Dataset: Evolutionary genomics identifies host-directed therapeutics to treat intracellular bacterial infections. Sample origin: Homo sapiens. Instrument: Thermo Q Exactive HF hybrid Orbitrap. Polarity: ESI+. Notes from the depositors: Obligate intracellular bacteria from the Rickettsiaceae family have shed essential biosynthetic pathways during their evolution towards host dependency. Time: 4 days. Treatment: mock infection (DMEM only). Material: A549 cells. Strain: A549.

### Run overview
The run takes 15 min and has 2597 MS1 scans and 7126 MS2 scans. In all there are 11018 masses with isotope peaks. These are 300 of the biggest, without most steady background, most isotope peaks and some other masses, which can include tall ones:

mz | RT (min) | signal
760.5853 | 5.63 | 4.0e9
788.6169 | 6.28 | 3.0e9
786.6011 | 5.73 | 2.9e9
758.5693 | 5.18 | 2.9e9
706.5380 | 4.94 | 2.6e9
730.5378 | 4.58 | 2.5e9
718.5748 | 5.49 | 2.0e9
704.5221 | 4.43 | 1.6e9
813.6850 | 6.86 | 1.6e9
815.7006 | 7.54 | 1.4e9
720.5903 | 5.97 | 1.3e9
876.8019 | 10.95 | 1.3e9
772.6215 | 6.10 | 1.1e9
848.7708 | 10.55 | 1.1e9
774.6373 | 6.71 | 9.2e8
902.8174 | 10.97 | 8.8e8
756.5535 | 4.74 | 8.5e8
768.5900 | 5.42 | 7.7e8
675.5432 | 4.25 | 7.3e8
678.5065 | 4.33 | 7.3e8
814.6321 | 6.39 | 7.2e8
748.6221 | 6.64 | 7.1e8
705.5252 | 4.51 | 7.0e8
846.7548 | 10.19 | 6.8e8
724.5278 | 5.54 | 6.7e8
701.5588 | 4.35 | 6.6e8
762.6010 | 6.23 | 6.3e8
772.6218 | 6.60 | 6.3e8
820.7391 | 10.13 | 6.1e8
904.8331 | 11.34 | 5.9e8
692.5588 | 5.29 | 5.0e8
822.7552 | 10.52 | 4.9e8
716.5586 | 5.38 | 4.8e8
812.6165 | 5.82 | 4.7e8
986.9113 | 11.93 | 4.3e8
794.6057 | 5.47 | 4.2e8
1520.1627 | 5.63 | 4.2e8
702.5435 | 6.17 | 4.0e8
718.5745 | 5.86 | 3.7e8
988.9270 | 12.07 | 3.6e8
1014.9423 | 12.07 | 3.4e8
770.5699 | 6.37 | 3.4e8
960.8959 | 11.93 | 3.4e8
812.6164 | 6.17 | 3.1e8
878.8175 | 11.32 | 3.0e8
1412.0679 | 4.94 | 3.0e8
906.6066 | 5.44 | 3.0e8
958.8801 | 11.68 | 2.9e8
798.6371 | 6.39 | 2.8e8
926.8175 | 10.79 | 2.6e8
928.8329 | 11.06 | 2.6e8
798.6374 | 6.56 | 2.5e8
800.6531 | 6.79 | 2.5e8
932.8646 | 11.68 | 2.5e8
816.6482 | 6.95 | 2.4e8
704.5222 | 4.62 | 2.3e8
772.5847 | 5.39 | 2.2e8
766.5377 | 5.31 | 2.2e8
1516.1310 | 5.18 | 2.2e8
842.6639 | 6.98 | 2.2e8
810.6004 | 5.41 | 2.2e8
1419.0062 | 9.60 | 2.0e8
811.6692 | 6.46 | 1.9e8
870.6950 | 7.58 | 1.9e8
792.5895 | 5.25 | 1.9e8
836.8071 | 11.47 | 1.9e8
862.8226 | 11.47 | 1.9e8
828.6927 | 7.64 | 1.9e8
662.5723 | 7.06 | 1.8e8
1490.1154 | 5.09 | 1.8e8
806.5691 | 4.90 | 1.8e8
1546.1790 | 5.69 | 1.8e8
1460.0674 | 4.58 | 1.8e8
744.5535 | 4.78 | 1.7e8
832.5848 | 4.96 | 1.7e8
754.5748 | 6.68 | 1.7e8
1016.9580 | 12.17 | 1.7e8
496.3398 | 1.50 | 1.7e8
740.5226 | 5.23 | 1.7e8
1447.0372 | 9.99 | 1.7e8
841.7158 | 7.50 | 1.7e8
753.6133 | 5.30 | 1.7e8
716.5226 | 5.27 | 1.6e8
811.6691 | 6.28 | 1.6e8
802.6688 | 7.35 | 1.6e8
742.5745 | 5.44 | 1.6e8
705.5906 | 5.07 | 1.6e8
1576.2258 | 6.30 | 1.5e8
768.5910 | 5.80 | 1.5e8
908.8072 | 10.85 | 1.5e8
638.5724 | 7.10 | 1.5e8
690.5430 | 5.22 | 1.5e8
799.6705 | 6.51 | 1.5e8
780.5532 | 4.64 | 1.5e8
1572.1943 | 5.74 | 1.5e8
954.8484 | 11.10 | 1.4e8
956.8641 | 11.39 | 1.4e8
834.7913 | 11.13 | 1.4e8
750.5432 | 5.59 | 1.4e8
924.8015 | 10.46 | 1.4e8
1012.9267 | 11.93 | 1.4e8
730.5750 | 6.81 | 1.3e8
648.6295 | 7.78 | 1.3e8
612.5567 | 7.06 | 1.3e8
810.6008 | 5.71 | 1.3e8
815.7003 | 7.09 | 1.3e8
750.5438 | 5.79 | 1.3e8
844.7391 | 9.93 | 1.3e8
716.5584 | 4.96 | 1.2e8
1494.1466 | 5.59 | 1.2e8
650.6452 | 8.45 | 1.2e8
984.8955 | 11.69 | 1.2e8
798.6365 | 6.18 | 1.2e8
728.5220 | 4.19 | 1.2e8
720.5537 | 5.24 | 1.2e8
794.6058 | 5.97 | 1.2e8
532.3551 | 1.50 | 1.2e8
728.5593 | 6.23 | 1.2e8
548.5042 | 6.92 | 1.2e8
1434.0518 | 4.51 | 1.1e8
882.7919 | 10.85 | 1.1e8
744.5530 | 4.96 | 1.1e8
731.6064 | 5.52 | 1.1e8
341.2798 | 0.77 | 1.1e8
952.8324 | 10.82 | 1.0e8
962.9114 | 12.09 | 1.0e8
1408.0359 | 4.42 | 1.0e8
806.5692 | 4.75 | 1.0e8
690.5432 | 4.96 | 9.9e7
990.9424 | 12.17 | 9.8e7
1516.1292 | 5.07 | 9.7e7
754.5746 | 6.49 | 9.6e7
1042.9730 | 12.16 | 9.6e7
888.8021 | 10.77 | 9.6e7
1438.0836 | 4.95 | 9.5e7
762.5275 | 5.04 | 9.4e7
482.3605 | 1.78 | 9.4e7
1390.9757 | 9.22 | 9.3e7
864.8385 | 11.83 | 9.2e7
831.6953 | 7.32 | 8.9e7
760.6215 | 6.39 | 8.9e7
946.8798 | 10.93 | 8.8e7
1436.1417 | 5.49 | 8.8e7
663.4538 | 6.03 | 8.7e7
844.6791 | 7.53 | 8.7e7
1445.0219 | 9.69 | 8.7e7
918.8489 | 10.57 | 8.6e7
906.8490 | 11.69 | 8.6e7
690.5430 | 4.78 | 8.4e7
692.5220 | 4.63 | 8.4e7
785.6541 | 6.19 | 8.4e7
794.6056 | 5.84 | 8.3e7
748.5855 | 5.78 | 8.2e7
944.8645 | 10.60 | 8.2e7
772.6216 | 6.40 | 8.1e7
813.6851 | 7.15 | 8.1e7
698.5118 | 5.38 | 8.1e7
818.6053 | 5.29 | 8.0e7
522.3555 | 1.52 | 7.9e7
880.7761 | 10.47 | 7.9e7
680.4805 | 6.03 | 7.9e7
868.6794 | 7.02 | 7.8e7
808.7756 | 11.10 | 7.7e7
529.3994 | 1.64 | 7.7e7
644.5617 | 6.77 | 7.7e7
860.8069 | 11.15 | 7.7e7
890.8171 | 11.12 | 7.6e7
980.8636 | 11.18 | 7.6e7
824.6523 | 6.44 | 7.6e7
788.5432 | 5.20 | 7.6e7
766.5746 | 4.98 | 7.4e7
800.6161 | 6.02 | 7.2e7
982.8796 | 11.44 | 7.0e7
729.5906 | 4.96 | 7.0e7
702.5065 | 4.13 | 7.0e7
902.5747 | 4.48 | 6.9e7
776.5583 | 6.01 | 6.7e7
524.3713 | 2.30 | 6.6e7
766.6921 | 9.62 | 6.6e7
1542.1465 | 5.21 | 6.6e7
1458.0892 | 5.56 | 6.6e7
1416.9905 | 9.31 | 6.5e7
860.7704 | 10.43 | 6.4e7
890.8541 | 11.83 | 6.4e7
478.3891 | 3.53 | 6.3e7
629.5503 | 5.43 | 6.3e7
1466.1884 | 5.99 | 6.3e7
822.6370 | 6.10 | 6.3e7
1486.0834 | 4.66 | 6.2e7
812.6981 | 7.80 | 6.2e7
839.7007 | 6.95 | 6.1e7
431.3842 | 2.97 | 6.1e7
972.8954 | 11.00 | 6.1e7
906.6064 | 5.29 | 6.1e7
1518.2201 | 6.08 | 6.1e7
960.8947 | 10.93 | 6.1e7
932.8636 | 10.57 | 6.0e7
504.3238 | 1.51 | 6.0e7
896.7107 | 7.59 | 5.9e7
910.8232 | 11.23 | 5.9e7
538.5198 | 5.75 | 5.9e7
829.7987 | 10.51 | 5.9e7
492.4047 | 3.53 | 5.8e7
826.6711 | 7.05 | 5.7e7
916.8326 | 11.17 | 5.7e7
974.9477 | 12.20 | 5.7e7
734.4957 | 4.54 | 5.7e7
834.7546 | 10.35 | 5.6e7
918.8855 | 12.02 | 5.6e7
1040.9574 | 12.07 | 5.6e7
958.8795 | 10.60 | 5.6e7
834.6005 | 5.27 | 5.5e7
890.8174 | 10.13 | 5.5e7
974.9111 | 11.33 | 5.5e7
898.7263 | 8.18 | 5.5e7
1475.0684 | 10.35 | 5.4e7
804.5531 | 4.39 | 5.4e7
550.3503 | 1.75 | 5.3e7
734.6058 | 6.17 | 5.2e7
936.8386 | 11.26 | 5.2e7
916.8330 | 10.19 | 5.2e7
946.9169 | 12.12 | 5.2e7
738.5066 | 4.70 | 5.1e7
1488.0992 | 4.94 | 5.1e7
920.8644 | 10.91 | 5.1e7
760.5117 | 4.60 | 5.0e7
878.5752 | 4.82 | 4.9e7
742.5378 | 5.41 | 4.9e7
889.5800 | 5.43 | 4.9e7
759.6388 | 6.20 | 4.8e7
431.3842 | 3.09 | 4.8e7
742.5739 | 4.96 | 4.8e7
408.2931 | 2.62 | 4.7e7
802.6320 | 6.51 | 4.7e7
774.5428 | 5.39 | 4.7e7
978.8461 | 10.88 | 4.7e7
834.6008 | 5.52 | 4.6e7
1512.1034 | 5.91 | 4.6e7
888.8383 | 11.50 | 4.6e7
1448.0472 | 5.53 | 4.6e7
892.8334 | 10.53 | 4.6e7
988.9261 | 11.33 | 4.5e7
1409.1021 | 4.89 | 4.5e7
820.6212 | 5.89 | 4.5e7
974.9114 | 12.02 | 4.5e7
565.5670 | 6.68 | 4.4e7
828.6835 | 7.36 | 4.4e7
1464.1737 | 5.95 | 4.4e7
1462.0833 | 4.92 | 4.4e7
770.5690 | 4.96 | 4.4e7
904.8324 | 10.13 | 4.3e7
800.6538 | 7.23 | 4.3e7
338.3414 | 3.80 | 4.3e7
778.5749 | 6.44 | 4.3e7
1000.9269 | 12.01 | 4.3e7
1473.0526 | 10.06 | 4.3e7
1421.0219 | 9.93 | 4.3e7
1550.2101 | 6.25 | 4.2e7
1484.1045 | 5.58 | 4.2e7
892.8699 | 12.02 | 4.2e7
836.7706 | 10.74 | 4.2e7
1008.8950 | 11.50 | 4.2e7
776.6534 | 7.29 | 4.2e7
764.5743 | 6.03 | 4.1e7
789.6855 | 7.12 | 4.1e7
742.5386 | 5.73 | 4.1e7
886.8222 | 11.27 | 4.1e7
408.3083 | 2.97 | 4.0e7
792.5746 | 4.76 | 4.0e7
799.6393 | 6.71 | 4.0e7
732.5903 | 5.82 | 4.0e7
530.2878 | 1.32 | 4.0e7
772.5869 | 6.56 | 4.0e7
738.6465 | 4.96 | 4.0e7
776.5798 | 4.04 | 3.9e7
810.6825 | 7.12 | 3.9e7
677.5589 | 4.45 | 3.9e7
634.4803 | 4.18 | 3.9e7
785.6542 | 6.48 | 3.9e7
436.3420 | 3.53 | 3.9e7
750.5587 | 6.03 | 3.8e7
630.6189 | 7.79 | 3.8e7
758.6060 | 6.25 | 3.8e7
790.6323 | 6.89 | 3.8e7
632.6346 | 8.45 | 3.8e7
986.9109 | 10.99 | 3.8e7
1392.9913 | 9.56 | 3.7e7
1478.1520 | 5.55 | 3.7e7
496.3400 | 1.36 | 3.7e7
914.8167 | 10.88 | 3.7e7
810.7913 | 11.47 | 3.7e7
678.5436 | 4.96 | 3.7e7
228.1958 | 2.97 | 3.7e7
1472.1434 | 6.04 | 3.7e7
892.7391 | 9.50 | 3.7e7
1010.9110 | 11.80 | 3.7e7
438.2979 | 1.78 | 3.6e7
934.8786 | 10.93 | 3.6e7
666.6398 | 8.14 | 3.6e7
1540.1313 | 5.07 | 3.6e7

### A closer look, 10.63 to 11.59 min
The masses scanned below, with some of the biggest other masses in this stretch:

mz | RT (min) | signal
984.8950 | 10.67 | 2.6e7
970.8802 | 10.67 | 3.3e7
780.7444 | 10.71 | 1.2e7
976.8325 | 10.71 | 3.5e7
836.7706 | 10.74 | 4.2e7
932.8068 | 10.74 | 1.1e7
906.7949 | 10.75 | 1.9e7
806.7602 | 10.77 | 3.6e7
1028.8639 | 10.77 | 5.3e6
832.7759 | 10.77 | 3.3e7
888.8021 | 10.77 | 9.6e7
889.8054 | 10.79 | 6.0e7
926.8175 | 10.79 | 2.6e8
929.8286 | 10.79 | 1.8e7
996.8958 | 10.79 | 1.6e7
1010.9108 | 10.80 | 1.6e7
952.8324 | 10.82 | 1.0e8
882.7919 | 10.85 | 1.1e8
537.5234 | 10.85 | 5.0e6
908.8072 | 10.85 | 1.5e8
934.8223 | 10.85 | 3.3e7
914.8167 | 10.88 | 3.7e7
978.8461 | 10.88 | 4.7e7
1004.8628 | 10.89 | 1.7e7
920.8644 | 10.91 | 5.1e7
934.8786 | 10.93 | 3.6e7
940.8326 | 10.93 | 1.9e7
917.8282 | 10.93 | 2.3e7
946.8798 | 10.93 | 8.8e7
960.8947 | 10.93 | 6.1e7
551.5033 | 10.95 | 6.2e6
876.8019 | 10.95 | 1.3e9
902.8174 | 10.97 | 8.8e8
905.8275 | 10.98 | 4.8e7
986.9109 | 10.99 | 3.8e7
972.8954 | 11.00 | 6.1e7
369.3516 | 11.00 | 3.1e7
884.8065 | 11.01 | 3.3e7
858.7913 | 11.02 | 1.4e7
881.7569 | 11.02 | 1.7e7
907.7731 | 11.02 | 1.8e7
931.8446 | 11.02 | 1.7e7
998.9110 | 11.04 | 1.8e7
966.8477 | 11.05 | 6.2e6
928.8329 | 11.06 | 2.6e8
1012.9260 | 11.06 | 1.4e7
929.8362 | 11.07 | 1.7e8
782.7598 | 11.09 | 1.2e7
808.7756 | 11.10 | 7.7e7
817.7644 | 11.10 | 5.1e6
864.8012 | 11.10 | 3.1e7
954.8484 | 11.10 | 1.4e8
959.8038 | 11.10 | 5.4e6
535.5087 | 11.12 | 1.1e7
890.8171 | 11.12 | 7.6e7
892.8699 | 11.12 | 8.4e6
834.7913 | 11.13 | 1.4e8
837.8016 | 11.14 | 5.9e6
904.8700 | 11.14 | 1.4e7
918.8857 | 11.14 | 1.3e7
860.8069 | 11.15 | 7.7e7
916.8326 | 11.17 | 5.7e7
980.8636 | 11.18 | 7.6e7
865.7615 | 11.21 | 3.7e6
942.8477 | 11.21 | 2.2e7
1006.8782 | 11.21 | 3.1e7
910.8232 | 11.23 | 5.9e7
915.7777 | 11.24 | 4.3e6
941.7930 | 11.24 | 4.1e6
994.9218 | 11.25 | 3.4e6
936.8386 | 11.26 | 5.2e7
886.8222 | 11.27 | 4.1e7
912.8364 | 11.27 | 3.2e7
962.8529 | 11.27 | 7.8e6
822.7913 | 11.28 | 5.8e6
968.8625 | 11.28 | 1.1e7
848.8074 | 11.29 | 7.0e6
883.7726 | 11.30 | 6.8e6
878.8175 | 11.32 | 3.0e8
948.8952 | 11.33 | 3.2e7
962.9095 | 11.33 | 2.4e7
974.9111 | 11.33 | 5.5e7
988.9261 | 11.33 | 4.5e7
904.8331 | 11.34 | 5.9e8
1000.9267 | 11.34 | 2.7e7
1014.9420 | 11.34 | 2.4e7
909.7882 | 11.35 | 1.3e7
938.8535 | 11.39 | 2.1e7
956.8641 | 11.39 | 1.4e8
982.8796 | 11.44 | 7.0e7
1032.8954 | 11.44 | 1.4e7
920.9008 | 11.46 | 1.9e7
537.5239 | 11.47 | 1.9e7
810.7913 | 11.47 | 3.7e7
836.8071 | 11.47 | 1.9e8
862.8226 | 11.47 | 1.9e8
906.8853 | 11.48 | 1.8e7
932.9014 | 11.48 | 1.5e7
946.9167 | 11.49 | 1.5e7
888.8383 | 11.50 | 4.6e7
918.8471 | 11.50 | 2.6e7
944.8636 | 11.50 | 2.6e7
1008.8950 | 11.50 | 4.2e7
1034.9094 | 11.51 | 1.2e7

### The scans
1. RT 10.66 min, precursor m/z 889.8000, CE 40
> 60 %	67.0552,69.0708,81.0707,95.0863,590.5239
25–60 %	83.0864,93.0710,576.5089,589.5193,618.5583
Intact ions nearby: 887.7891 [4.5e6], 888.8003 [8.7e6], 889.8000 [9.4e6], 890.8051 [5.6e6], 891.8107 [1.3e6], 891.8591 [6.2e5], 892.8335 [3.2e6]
Low-mass fragments fit 95.0863 C7H11+, 93.0710 C7H9+, 83.0864 C6H11+, 81.0707 C6H9+, 69.0708 C5H9+, 67.0552 C5H7+. Formula: undetermined. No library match.

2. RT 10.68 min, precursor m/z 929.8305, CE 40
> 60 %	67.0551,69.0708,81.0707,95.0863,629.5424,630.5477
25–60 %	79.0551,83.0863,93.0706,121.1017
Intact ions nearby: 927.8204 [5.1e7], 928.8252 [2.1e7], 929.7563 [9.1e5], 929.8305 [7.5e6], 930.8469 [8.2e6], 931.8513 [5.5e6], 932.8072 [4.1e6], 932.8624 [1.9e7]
Ion formula C58H109N2O6+; adduct and structure open. This ion alone may not settle the call.
Peak formulas, by exact mass:
  67.0551 C5H7+
  69.0708 C5H9+
  79.0551 C6H7+
  81.0707 C6H9+
  83.0863 C6H11+
  93.0706 C7H9+
  95.0863 C7H11+
  121.1017 C9H13+
  629.5424 C40H71NO4+•
  630.5477 C40H72NO4+

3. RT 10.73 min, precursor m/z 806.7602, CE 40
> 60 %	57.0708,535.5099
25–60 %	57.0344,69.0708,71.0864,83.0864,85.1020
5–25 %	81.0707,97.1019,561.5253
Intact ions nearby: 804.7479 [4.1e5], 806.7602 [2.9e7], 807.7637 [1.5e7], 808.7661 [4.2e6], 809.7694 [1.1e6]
Ion C51H100NO5+, likely [M+NH4]+ of C51H96O5; structure open. Likely class: Glycerolipids.
Peak formulas, by exact mass:
  57.0344 C3H5O+
  57.0708 C4H9+
  69.0708 C5H9+
  71.0864 C5H11+
  81.0707 C6H9+
  83.0864 C6H11+
  85.1020 C6H13+
  97.1019 C7H13+
  535.5099 C35H67O3+

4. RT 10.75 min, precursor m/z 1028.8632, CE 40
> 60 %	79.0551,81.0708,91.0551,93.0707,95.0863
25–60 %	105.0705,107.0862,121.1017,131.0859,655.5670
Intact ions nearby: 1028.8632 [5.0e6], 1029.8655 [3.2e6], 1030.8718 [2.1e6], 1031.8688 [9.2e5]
Ion formula C67H114NO6+; adduct and structure open.
Peak formulas, by exact mass:
  79.0551 C6H7+
  81.0708 C6H9+
  91.0551 C7H7+
  93.0707 C7H9+
  95.0863 C7H11+
  105.0705 C8H9+
  107.0862 C8H11+
  121.1017 C9H13+
  131.0859 C10H11+

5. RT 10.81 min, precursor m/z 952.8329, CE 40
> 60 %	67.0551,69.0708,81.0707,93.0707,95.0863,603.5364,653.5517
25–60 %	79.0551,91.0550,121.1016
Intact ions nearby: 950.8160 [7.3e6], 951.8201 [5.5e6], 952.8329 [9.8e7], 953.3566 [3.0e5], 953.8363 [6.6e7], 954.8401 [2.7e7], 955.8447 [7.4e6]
Ion formula C61H110NO6+; adduct and structure open. Likely class: Glycerolipids.
Peak formulas, by exact mass:
  67.0551 C5H7+
  69.0708 C5H9+
  79.0551 C6H7+
  81.0707 C6H9+
  91.0550 C7H7+
  93.0707 C7H9+
  95.0863 C7H11+
  121.1016 C9H13+
  603.5364 C39H71O4+

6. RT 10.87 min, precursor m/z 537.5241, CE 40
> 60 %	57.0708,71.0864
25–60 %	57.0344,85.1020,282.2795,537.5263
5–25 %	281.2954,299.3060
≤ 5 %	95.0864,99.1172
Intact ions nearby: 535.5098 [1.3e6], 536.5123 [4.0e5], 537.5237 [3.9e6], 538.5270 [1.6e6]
Ion formula probably C35H69O3+.
Peak formulas, by exact mass:
  57.0344 C3H5O+
  57.0708 C4H9+
  71.0864 C5H11+
  85.1020 C6H13+
  95.0864 C7H11+
  99.1172 C7H15+
  537.5263 C35H69O3+ (precursor)

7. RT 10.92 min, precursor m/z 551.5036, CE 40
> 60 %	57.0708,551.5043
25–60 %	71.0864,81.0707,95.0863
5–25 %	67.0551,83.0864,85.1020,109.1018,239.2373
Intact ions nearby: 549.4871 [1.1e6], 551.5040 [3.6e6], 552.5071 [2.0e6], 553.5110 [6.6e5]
Ion formula C35H67O4+; adduct and structure open.
Peak formulas, by exact mass:
  57.0708 C4H9+
  67.0551 C5H7+
  71.0864 C5H11+
  81.0707 C6H9+
  83.0864 C6H11+
  85.1020 C6H13+
  95.0863 C7H11+
  109.1018 C8H13+
  551.5043 C35H67O4+ (precursor)

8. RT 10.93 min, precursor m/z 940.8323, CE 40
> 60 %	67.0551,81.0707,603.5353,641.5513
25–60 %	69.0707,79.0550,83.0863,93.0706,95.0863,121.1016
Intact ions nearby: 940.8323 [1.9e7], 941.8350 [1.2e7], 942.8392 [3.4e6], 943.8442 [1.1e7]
triacylglycerol; TG 57:5; C60H106O6; [M+NH4]+. Sum composition; the individual chains are not resolved.
Peak formulas, by exact mass:
  67.0551 C5H7+
  69.0707 C5H9+
  79.0550 C6H7+
  81.0707 C6H9+
  83.0863 C6H11+
  93.0706 C7H9+
  95.0863 C7H11+
  121.1016 C9H13+

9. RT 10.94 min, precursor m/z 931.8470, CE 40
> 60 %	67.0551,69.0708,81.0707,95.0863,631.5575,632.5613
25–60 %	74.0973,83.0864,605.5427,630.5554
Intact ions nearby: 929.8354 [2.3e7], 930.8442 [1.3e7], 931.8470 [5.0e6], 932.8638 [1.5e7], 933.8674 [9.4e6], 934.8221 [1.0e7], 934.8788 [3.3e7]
Ion formula C58H111N2O6+; adduct and structure open. This ion alone may not settle the call.
Peak formulas, by exact mass:
  67.0551 C5H7+
  69.0708 C5H9+
  74.0973 C4H12N+
  81.0707 C6H9+
  83.0864 C6H11+
  95.0863 C7H11+
  605.5427 C38H71NO4+•
  631.5575 C40H73NO4+•

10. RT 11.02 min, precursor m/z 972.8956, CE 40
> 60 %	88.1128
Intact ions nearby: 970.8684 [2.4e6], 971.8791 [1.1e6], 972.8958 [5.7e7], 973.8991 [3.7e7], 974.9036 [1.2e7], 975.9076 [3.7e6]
Ion formula C62H118NO6+; adduct and structure open. Likely class: Glycerolipids.

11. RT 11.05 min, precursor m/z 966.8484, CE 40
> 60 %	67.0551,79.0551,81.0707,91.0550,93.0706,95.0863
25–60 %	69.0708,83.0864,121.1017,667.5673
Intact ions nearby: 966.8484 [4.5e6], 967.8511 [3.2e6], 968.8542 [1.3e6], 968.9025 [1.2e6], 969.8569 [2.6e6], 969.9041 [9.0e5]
Ion formula C62H112NO6+; adduct and structure open.
Peak formulas, by exact mass:
  67.0551 C5H7+
  69.0708 C5H9+
  79.0551 C6H7+
  81.0707 C6H9+
  83.0864 C6H11+
  91.0550 C7H7+
  93.0706 C7H9+
  95.0863 C7H11+
  121.1017 C9H13+

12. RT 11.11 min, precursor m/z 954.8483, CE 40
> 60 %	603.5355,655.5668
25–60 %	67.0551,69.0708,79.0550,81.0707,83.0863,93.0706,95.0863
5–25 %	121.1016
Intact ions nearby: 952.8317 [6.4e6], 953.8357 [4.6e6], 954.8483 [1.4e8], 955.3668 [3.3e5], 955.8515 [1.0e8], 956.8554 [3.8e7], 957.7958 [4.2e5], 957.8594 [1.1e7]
[M+NH4]+ of TG 58:5, C61H108O6 (rule-based lipid annotation). Sum composition; the individual chains are not resolved.
Peak formulas, by exact mass:
  67.0551 C5H7+
  69.0708 C5H9+
  79.0550 C6H7+
  81.0707 C6H9+
  83.0863 C6H11+
  93.0706 C7H9+
  95.0863 C7H11+
  121.1016 C9H13+

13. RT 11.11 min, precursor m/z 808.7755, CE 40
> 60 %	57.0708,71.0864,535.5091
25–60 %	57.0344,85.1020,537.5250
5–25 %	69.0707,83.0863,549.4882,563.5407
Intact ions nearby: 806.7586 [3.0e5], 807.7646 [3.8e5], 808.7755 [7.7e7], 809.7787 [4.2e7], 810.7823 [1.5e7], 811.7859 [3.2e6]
Ion C51H102NO5+, likely [M+NH4]+ of C51H98O5; structure open. Likely class: Glycerolipids.
Peak formulas, by exact mass:
  57.0344 C3H5O+
  57.0708 C4H9+
  69.0707 C5H9+
  71.0864 C5H11+
  83.0863 C6H11+
  85.1020 C6H13+

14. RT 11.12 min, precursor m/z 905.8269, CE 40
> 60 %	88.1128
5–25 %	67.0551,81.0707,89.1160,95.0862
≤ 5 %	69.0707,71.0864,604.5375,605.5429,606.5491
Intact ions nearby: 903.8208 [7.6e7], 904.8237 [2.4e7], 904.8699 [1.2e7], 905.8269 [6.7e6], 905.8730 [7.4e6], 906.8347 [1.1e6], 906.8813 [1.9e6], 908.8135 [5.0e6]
Ion formula C56H109N2O6+; adduct and structure open. This ion alone may not settle the call.
Peak formulas, by exact mass:
  67.0551 C5H7+
  69.0707 C5H9+
  71.0864 C5H11+
  81.0707 C6H9+
  88.1128 C5H14N+
  95.0862 C7H11+
  606.5491 C38H72NO4+

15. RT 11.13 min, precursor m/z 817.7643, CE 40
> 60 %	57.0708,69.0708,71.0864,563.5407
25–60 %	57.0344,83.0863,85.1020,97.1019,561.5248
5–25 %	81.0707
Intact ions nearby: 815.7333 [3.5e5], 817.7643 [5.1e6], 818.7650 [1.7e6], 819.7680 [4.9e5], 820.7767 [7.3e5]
Ion formula probably C53H101O5+.
Peak formulas, by exact mass:
  57.0344 C3H5O+
  57.0708 C4H9+
  69.0708 C5H9+
  71.0864 C5H11+
  81.0707 C6H9+
  83.0863 C6H11+
  85.1020 C6H13+
  97.1019 C7H13+

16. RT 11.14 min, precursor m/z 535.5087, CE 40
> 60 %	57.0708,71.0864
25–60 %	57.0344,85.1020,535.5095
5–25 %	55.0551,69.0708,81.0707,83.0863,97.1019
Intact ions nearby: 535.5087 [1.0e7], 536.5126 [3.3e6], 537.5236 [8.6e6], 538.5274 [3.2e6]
Formula only (level 4): ion C35H67O3+; adduct uncertain.
Peak formulas, by exact mass:
  55.0551 C4H7+
  57.0344 C3H5O+
  57.0708 C4H9+
  69.0708 C5H9+
  71.0864 C5H11+
  81.0707 C6H9+
  83.0863 C6H11+
  85.1020 C6H13+
  97.1019 C7H13+
  535.5095 C35H67O3+ (precursor)

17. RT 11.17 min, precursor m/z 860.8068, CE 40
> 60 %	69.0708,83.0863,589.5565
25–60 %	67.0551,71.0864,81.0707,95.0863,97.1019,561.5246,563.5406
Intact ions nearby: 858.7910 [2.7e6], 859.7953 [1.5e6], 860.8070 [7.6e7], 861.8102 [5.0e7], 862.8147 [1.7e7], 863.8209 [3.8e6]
Ion C55H106NO5+, likely [M+NH4]+ of C55H102O5; structure open. Likely class: Glycerolipids.
Peak formulas, by exact mass:
  67.0551 C5H7+
  69.0708 C5H9+
  71.0864 C5H11+
  81.0707 C6H9+
  83.0863 C6H11+
  95.0863 C7H11+
  97.1019 C7H13+

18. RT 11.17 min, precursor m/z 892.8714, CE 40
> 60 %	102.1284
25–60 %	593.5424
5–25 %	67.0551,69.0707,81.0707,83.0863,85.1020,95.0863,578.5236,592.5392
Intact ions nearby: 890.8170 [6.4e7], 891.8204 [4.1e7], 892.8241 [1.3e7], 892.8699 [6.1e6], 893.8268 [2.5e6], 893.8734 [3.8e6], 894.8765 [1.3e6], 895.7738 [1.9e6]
Low-mass fragments fit 102.1284 C6H16N+, 95.0863 C7H11+, 85.1020 C6H13+, 83.0863 C6H11+, 81.0707 C6H9+, 69.0707 C5H9+, 67.0551 C5H7+. Formula: undetermined. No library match. The spectrum may be mixed.

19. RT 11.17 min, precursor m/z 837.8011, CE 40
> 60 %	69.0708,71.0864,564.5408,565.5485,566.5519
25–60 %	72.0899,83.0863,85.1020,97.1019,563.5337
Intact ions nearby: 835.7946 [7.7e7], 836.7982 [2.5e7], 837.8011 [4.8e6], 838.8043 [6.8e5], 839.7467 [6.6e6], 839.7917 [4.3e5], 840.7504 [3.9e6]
Low-mass fragments fit 97.1019 C7H13+, 85.1020 C6H13+, 83.0863 C6H11+, 71.0864 C5H11+, 69.0708 C5H9+. Formula: undetermined. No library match.

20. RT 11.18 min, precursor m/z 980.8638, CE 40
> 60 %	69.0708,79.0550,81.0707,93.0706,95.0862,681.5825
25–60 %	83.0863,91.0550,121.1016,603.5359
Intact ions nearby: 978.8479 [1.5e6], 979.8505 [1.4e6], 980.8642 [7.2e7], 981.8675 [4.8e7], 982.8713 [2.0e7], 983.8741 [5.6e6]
Ion formula C63H114NO6+; adduct and structure open. Likely class: Glycerolipids.
Peak formulas, by exact mass:
  69.0708 C5H9+
  79.0550 C6H7+
  81.0707 C6H9+
  83.0863 C6H11+
  91.0550 C7H7+
  93.0706 C7H9+
  95.0862 C7H11+
  121.1016 C9H13+

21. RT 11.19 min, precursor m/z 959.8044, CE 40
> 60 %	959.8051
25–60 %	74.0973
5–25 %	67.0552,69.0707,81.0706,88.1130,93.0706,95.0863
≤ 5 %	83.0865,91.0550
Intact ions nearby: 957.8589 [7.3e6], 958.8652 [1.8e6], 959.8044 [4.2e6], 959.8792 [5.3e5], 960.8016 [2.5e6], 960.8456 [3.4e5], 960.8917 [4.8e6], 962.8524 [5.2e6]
Comes out with scan 12, and the two masses fit one molecule, C61H108O6, as [M+NH4]+ there and [M+Na]+ here. That would make the ion C61H108NaO6+.
Peak formulas, by exact mass:
  67.0552 C5H7+
  69.0707 C5H9+
  81.0706 C6H9+
  83.0865 C6H11+
  91.0550 C7H7+
  93.0706 C7H9+
  95.0863 C7H11+
  959.8051 C61H108NaO6+ (precursor)

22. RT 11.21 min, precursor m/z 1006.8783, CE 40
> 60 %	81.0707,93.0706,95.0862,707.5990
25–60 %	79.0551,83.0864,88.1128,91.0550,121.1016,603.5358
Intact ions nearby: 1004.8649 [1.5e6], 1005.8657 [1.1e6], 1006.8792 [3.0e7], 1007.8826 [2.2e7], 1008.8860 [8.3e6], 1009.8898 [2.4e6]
Ion formula C65H116NO6+; adduct and structure open. Likely class: Glycerolipids.
Peak formulas, by exact mass:
  79.0551 C6H7+
  81.0707 C6H9+
  83.0864 C6H11+
  91.0550 C7H7+
  93.0706 C7H9+
  95.0862 C7H11+
  121.1016 C9H13+

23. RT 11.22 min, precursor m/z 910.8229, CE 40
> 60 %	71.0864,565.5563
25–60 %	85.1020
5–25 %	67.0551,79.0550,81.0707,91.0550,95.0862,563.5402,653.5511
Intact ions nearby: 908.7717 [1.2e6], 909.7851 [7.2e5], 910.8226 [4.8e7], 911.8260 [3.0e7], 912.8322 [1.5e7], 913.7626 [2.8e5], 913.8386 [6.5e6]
Ion formula probably C59H108NO5+.
Peak formulas, by exact mass:
  67.0551 C5H7+
  71.0864 C5H11+
  79.0550 C6H7+
  81.0707 C6H9+
  85.1020 C6H13+
  91.0550 C7H7+
  95.0862 C7H11+

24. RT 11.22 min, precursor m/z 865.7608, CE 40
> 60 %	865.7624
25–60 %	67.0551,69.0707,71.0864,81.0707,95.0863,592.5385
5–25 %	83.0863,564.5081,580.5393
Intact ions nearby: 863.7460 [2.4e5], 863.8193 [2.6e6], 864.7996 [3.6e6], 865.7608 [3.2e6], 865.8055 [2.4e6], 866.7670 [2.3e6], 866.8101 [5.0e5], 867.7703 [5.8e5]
Ion formula probably C55H102NaO5+.
Peak formulas, by exact mass:
  67.0551 C5H7+
  69.0707 C5H9+
  71.0864 C5H11+
  81.0707 C6H9+
  83.0863 C6H11+
  95.0863 C7H11+
  865.7624 C55H102NaO5+ (precursor)

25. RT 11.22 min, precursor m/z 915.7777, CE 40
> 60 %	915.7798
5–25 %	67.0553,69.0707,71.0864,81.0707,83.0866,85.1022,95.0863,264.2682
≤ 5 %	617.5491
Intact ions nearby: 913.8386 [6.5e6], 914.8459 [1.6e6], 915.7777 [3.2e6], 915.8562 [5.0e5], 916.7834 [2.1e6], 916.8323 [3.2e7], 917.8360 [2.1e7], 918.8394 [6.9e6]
Ion formula probably C59H104NaO5+. This ion alone may not settle the call.
Peak formulas, by exact mass:
  67.0553 C5H7+
  69.0707 C5H9+
  71.0864 C5H11+
  81.0707 C6H9+
  83.0866 C6H11+
  85.1022 C6H13+
  95.0863 C7H11+
  915.7798 C59H104NaO5+ (precursor)

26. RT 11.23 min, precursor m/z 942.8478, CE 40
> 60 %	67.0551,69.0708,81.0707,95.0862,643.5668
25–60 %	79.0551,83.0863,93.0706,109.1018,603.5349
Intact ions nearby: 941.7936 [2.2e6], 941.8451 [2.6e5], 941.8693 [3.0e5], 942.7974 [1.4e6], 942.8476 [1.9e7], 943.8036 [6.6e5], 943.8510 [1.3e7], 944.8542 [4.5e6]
Ion formula probably C60H112NO6+.
Peak formulas, by exact mass:
  67.0551 C5H7+
  69.0708 C5H9+
  79.0551 C6H7+
  81.0707 C6H9+
  83.0863 C6H11+
  93.0706 C7H9+
  95.0862 C7H11+
  109.1018 C8H13+

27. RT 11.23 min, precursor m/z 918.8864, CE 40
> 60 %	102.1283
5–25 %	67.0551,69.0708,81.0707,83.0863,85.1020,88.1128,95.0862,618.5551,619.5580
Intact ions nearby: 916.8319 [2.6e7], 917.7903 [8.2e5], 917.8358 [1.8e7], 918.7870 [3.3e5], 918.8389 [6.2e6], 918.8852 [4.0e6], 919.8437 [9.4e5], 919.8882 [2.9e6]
Ion formula probably C59H116NO5+. This spectrum alone may not be enough to confirm it. The spectrum may be mixed.
Peak formulas, by exact mass:
  67.0551 C5H7+
  69.0708 C5H9+
  81.0707 C6H9+
  83.0863 C6H11+
  85.1020 C6H13+
  95.0862 C7H11+
  619.5580 C39H73NO4+•

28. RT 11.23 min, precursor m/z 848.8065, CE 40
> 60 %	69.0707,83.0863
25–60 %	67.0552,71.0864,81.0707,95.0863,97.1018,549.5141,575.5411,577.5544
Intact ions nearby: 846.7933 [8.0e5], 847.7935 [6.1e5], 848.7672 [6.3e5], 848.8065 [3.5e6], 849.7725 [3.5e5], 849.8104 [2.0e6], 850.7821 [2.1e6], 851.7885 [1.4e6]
Ion formula probably C54H106NO5+.
Peak formulas, by exact mass:
  67.0552 C5H7+
  69.0707 C5H9+
  71.0864 C5H11+
  81.0707 C6H9+
  83.0863 C6H11+
  95.0863 C7H11+
  97.1018 C7H13+

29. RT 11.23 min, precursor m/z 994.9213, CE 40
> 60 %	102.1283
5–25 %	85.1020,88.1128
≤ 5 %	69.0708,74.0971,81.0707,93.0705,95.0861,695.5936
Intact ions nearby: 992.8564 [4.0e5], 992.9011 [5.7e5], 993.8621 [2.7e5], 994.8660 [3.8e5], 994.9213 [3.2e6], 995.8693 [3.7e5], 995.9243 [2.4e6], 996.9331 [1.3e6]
Low-mass fragments fit 102.1283 C6H16N+, 88.1128 C5H14N+, 85.1020 C6H13+. Formula: undetermined. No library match.

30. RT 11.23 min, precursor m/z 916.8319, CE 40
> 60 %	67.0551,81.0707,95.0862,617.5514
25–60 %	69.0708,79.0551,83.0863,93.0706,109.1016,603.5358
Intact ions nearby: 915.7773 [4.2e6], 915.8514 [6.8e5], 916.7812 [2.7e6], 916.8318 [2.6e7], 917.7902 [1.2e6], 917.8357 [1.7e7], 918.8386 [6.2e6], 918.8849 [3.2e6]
Ion formula C58H110NO6+; adduct and structure open.
Peak formulas, by exact mass:
  67.0551 C5H7+
  69.0708 C5H9+
  79.0551 C6H7+
  81.0707 C6H9+
  83.0863 C6H11+
  93.0706 C7H9+
  95.0862 C7H11+
  109.1016 C8H13+

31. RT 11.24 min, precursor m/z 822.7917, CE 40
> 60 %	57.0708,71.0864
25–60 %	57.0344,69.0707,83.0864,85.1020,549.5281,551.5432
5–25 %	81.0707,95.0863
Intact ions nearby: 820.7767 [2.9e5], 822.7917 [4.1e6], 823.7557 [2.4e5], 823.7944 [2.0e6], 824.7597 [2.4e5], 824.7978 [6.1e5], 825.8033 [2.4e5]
Ion formula probably C52H104NO5+.
Peak formulas, by exact mass:
  57.0344 C3H5O+
  57.0708 C4H9+
  69.0707 C5H9+
  71.0864 C5H11+
  81.0707 C6H9+
  83.0864 C6H11+
  85.1020 C6H13+
  95.0863 C7H11+
  549.5281 C36H69O3+
  551.5432 C36H71O3+

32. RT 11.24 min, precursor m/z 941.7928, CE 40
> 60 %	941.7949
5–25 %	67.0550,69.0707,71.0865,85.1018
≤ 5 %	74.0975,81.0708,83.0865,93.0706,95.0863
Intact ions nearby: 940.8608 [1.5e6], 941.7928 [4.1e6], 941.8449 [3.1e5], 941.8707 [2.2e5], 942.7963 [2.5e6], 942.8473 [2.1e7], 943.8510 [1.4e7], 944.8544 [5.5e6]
Ion formula probably C61H106NaO5+.
Peak formulas, by exact mass:
  67.0550 C5H7+
  69.0707 C5H9+
  71.0865 C5H11+
  81.0708 C6H9+
  83.0865 C6H11+
  85.1018 C6H13+
  93.0706 C7H9+
  95.0863 C7H11+
  941.7949 C61H106NaO5+ (precursor)

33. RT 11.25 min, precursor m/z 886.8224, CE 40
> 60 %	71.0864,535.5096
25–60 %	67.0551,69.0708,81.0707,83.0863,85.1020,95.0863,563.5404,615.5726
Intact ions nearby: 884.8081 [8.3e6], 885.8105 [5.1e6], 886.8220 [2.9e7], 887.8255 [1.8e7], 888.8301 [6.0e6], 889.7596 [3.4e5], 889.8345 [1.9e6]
Ion formula probably C57H108NO5+.
Peak formulas, by exact mass:
  67.0551 C5H7+
  69.0708 C5H9+
  71.0864 C5H11+
  81.0707 C6H9+
  83.0863 C6H11+
  85.1020 C6H13+
  95.0863 C7H11+

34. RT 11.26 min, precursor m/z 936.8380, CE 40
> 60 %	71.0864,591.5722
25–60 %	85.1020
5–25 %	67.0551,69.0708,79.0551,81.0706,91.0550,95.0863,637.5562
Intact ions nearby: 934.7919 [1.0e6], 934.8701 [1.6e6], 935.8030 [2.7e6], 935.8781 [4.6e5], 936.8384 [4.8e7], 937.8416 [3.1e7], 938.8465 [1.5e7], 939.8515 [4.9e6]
Ion formula probably C61H110NO5+.
Peak formulas, by exact mass:
  67.0551 C5H7+
  69.0708 C5H9+
  71.0864 C5H11+
  79.0551 C6H7+
  81.0706 C6H9+
  85.1020 C6H13+
  91.0550 C7H7+
  95.0863 C7H11+

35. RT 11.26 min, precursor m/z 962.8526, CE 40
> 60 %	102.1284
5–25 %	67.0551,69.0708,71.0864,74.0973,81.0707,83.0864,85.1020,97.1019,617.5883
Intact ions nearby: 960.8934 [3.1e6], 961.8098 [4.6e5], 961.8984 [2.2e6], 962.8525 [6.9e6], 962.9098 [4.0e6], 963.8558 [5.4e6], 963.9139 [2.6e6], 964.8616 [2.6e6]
Ion formula probably C63H112NO5+.
Peak formulas, by exact mass:
  67.0551 C5H7+
  69.0708 C5H9+
  71.0864 C5H11+
  81.0707 C6H9+
  83.0864 C6H11+
  85.1020 C6H13+
  97.1019 C7H13+

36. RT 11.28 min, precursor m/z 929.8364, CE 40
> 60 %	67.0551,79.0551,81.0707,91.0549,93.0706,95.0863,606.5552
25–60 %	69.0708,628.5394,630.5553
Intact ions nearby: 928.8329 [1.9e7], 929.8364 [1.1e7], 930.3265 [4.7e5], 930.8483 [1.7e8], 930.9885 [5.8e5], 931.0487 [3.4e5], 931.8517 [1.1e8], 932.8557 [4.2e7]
Ion formula probably C59H110NO6+.

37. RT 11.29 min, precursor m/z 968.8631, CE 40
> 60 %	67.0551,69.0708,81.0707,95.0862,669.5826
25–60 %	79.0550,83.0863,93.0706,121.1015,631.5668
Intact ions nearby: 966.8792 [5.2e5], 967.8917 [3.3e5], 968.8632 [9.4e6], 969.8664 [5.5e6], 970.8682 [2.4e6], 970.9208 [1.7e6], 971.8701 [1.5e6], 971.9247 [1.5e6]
Ion formula probably C60H115NNaO6+. This ion alone may not settle the call.
Peak formulas, by exact mass:
  67.0551 C5H7+
  69.0708 C5H9+
  79.0550 C6H7+
  81.0707 C6H9+
  83.0863 C6H11+
  93.0706 C7H9+
  95.0862 C7H11+
  121.1015 C9H13+
  631.5668 C39H76NaO4+
  669.5826 C42H78NaO4+

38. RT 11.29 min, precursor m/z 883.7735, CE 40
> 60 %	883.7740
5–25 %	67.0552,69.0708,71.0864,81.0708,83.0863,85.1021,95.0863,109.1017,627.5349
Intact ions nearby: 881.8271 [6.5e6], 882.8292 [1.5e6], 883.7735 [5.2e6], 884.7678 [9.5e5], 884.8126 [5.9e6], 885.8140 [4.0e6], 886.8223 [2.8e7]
Ion C55H104NaO6+, likely [M+Na]+ of C55H104O6; structure open. Likely class: Glycerolipids.
Peak formulas, by exact mass:
  67.0552 C5H7+
  69.0708 C5H9+
  71.0864 C5H11+
  81.0708 C6H9+
  83.0863 C6H11+
  85.1021 C6H13+
  95.0863 C7H11+
  109.1017 C8H13+
  627.5349 C39H72NaO4+
  883.7740 C55H104NaO6+ (precursor)

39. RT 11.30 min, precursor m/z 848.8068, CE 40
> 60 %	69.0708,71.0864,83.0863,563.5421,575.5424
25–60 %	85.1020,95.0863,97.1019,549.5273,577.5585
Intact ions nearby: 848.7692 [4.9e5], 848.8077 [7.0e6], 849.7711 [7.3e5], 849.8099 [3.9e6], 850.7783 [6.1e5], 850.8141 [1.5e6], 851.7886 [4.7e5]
Ion formula probably C54H106NO5+.
Peak formulas, by exact mass:
  69.0708 C5H9+
  71.0864 C5H11+
  83.0863 C6H11+
  85.1020 C6H13+
  95.0863 C7H11+
  97.1019 C7H13+
  549.5273 C36H69O3+
  563.5421 C37H71O3+
  575.5424 C38H71O3+
  577.5585 C38H73O3+

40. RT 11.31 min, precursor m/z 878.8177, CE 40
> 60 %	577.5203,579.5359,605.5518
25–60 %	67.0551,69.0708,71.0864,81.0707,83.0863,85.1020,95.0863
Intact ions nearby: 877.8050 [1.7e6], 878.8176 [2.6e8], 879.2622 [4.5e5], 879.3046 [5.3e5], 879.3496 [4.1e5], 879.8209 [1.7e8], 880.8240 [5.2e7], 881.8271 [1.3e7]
Appears at about the same time as scan 38, and the two masses fit one molecule, C55H104O6, as [M+Na]+ there and [M+NH4]+ here. Level 3: TG 52:1 | C55H104O6 | [M+NH4]+. Only the total of carbons and double bonds is known.
Peak formulas, by exact mass:
  67.0551 C5H7+
  69.0708 C5H9+
  71.0864 C5H11+
  81.0707 C6H9+
  83.0863 C6H11+
  85.1020 C6H13+
  95.0863 C7H11+

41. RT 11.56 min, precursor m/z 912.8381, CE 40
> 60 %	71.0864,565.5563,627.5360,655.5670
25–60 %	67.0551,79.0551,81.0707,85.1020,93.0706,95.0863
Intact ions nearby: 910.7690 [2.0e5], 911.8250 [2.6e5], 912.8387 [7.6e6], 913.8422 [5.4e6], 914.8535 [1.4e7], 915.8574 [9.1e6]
Ion formula probably C59H110NO5+.
Peak formulas, by exact mass:
  67.0551 C5H7+
  71.0864 C5H11+
  79.0551 C6H7+
  81.0707 C6H9+
  85.1020 C6H13+
  93.0706 C7H9+
  95.0863 C7H11+

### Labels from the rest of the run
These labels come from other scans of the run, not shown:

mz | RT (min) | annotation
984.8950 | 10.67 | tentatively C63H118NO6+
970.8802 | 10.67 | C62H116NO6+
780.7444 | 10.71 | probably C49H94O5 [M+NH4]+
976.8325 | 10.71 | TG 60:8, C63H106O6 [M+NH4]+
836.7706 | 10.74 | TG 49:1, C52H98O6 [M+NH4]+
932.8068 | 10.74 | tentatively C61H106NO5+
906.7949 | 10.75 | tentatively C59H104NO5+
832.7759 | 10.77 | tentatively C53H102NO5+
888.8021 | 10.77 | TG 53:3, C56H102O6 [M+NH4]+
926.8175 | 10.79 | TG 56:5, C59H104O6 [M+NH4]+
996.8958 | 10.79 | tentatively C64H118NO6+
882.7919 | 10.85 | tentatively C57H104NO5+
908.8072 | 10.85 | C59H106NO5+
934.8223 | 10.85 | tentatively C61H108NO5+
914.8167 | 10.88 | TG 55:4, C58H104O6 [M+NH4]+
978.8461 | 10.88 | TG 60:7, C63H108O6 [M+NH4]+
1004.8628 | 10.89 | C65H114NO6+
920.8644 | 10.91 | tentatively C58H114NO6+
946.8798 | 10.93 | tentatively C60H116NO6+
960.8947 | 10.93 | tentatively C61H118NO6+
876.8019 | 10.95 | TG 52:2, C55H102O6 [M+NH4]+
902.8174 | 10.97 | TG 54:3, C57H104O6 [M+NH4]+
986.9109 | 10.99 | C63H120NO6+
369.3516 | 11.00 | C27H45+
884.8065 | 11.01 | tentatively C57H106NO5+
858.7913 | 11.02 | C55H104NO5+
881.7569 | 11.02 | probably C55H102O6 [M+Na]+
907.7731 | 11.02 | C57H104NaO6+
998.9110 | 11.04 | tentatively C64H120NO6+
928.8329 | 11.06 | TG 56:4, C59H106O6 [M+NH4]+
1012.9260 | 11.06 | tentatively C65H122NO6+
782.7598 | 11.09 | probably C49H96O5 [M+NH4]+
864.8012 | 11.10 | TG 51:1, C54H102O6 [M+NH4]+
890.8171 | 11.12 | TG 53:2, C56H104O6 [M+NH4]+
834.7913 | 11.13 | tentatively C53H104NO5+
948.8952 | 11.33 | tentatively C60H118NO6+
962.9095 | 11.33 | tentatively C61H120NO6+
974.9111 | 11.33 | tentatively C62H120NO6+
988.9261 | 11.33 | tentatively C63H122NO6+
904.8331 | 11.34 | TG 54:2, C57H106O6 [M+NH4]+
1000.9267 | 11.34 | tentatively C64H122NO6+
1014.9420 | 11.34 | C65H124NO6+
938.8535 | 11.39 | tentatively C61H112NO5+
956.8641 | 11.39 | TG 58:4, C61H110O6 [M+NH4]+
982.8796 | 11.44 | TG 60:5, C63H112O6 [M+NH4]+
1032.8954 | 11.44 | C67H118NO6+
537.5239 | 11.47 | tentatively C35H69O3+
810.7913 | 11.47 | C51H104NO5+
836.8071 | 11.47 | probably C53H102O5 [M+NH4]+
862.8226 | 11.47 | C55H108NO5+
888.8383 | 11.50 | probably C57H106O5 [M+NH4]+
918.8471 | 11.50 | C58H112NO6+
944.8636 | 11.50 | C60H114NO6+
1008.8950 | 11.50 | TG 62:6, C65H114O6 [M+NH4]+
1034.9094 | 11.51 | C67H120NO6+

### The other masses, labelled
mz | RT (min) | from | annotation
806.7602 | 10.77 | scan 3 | probably C51H96O5 [M+NH4]+
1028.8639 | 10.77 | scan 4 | C67H114NO6+
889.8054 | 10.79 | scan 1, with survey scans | probably an isotope peak of 888.8021
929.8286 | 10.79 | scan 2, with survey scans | probably an isotope peak of 926.8175, and not the ion that its scan alone suggests
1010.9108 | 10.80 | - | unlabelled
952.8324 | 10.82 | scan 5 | C61H110NO6+
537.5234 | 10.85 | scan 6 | tentatively C35H69O3+
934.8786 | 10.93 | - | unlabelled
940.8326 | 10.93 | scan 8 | TG 57:5, C60H106O6 [M+NH4]+
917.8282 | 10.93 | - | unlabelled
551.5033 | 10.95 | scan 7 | C35H67O4+
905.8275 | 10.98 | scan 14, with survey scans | probably an isotope peak of 902.8174, and not the ion that its scan alone suggests
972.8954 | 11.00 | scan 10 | C62H118NO6+
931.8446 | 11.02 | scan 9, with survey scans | probably an isotope peak of 928.8329, and not the ion that its scan alone suggests
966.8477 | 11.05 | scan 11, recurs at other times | C62H112NO6+ (perhaps background, or a peak's tail)
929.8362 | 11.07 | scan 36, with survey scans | probably an isotope peak of 928.8329
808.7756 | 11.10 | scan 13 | probably C51H98O5 [M+NH4]+
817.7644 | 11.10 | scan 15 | tentatively C53H101O5+
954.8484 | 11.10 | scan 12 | TG 58:5, C61H108O6 [M+NH4]+
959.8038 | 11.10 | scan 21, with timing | probably [M+Na]+ of the molecule that gives 954.8484 (TG 58:5)
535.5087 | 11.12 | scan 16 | C35H67O3+
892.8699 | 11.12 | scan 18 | unlabelled
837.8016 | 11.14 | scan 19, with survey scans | probably an isotope peak of 834.7913
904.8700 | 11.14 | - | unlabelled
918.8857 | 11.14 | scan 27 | tentatively C59H116NO5+ (the spectrum may be mixed)
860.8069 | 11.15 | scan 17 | probably C55H102O5 [M+NH4]+
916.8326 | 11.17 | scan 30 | C58H110NO6+
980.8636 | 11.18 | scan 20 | C63H114NO6+
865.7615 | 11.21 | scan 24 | tentatively C55H102NaO5+
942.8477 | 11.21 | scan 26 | tentatively C60H112NO6+
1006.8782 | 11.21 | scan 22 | C65H116NO6+
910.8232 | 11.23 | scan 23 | tentatively C59H108NO5+
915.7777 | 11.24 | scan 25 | tentatively C59H104NaO5+
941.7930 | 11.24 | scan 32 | tentatively C61H106NaO5+
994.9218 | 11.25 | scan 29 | unlabelled
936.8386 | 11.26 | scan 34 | tentatively C61H110NO5+
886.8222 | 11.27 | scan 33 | tentatively C57H108NO5+
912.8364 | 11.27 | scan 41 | tentatively C59H110NO5+
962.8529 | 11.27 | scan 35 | tentatively C63H112NO5+
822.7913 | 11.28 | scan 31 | tentatively C52H104NO5+
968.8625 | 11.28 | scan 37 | tentatively C60H115NNaO6+
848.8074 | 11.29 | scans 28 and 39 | tentatively C54H106NO5+
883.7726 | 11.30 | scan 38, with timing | probably [M+Na]+ of the molecule that gives 878.8175 (TG 52:1)
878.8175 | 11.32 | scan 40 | TG 52:1, C55H104O6 [M+NH4]+
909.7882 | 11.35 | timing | probably [M+Na]+ of the molecule that gives 904.8331 (TG 54:2)
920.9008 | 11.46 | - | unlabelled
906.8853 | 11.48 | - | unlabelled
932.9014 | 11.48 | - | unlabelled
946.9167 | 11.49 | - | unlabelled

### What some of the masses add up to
- At 11.10 min, 2 masses probably come from one molecule, TG 58:5 (C61H108O6): 954.8484 [M+NH4]+ and 959.8038 [M+Na]+.
- At 11.32 min, 2 masses probably come from one molecule, TG 52:1 (C55H104O6): 878.8175 [M+NH4]+ and 883.7726 [M+Na]+.
- At 11.34 min, 2 masses probably come from one molecule, TG 54:2 (C57H106O6): 904.8331 [M+NH4]+ and 909.7882 [M+Na]+.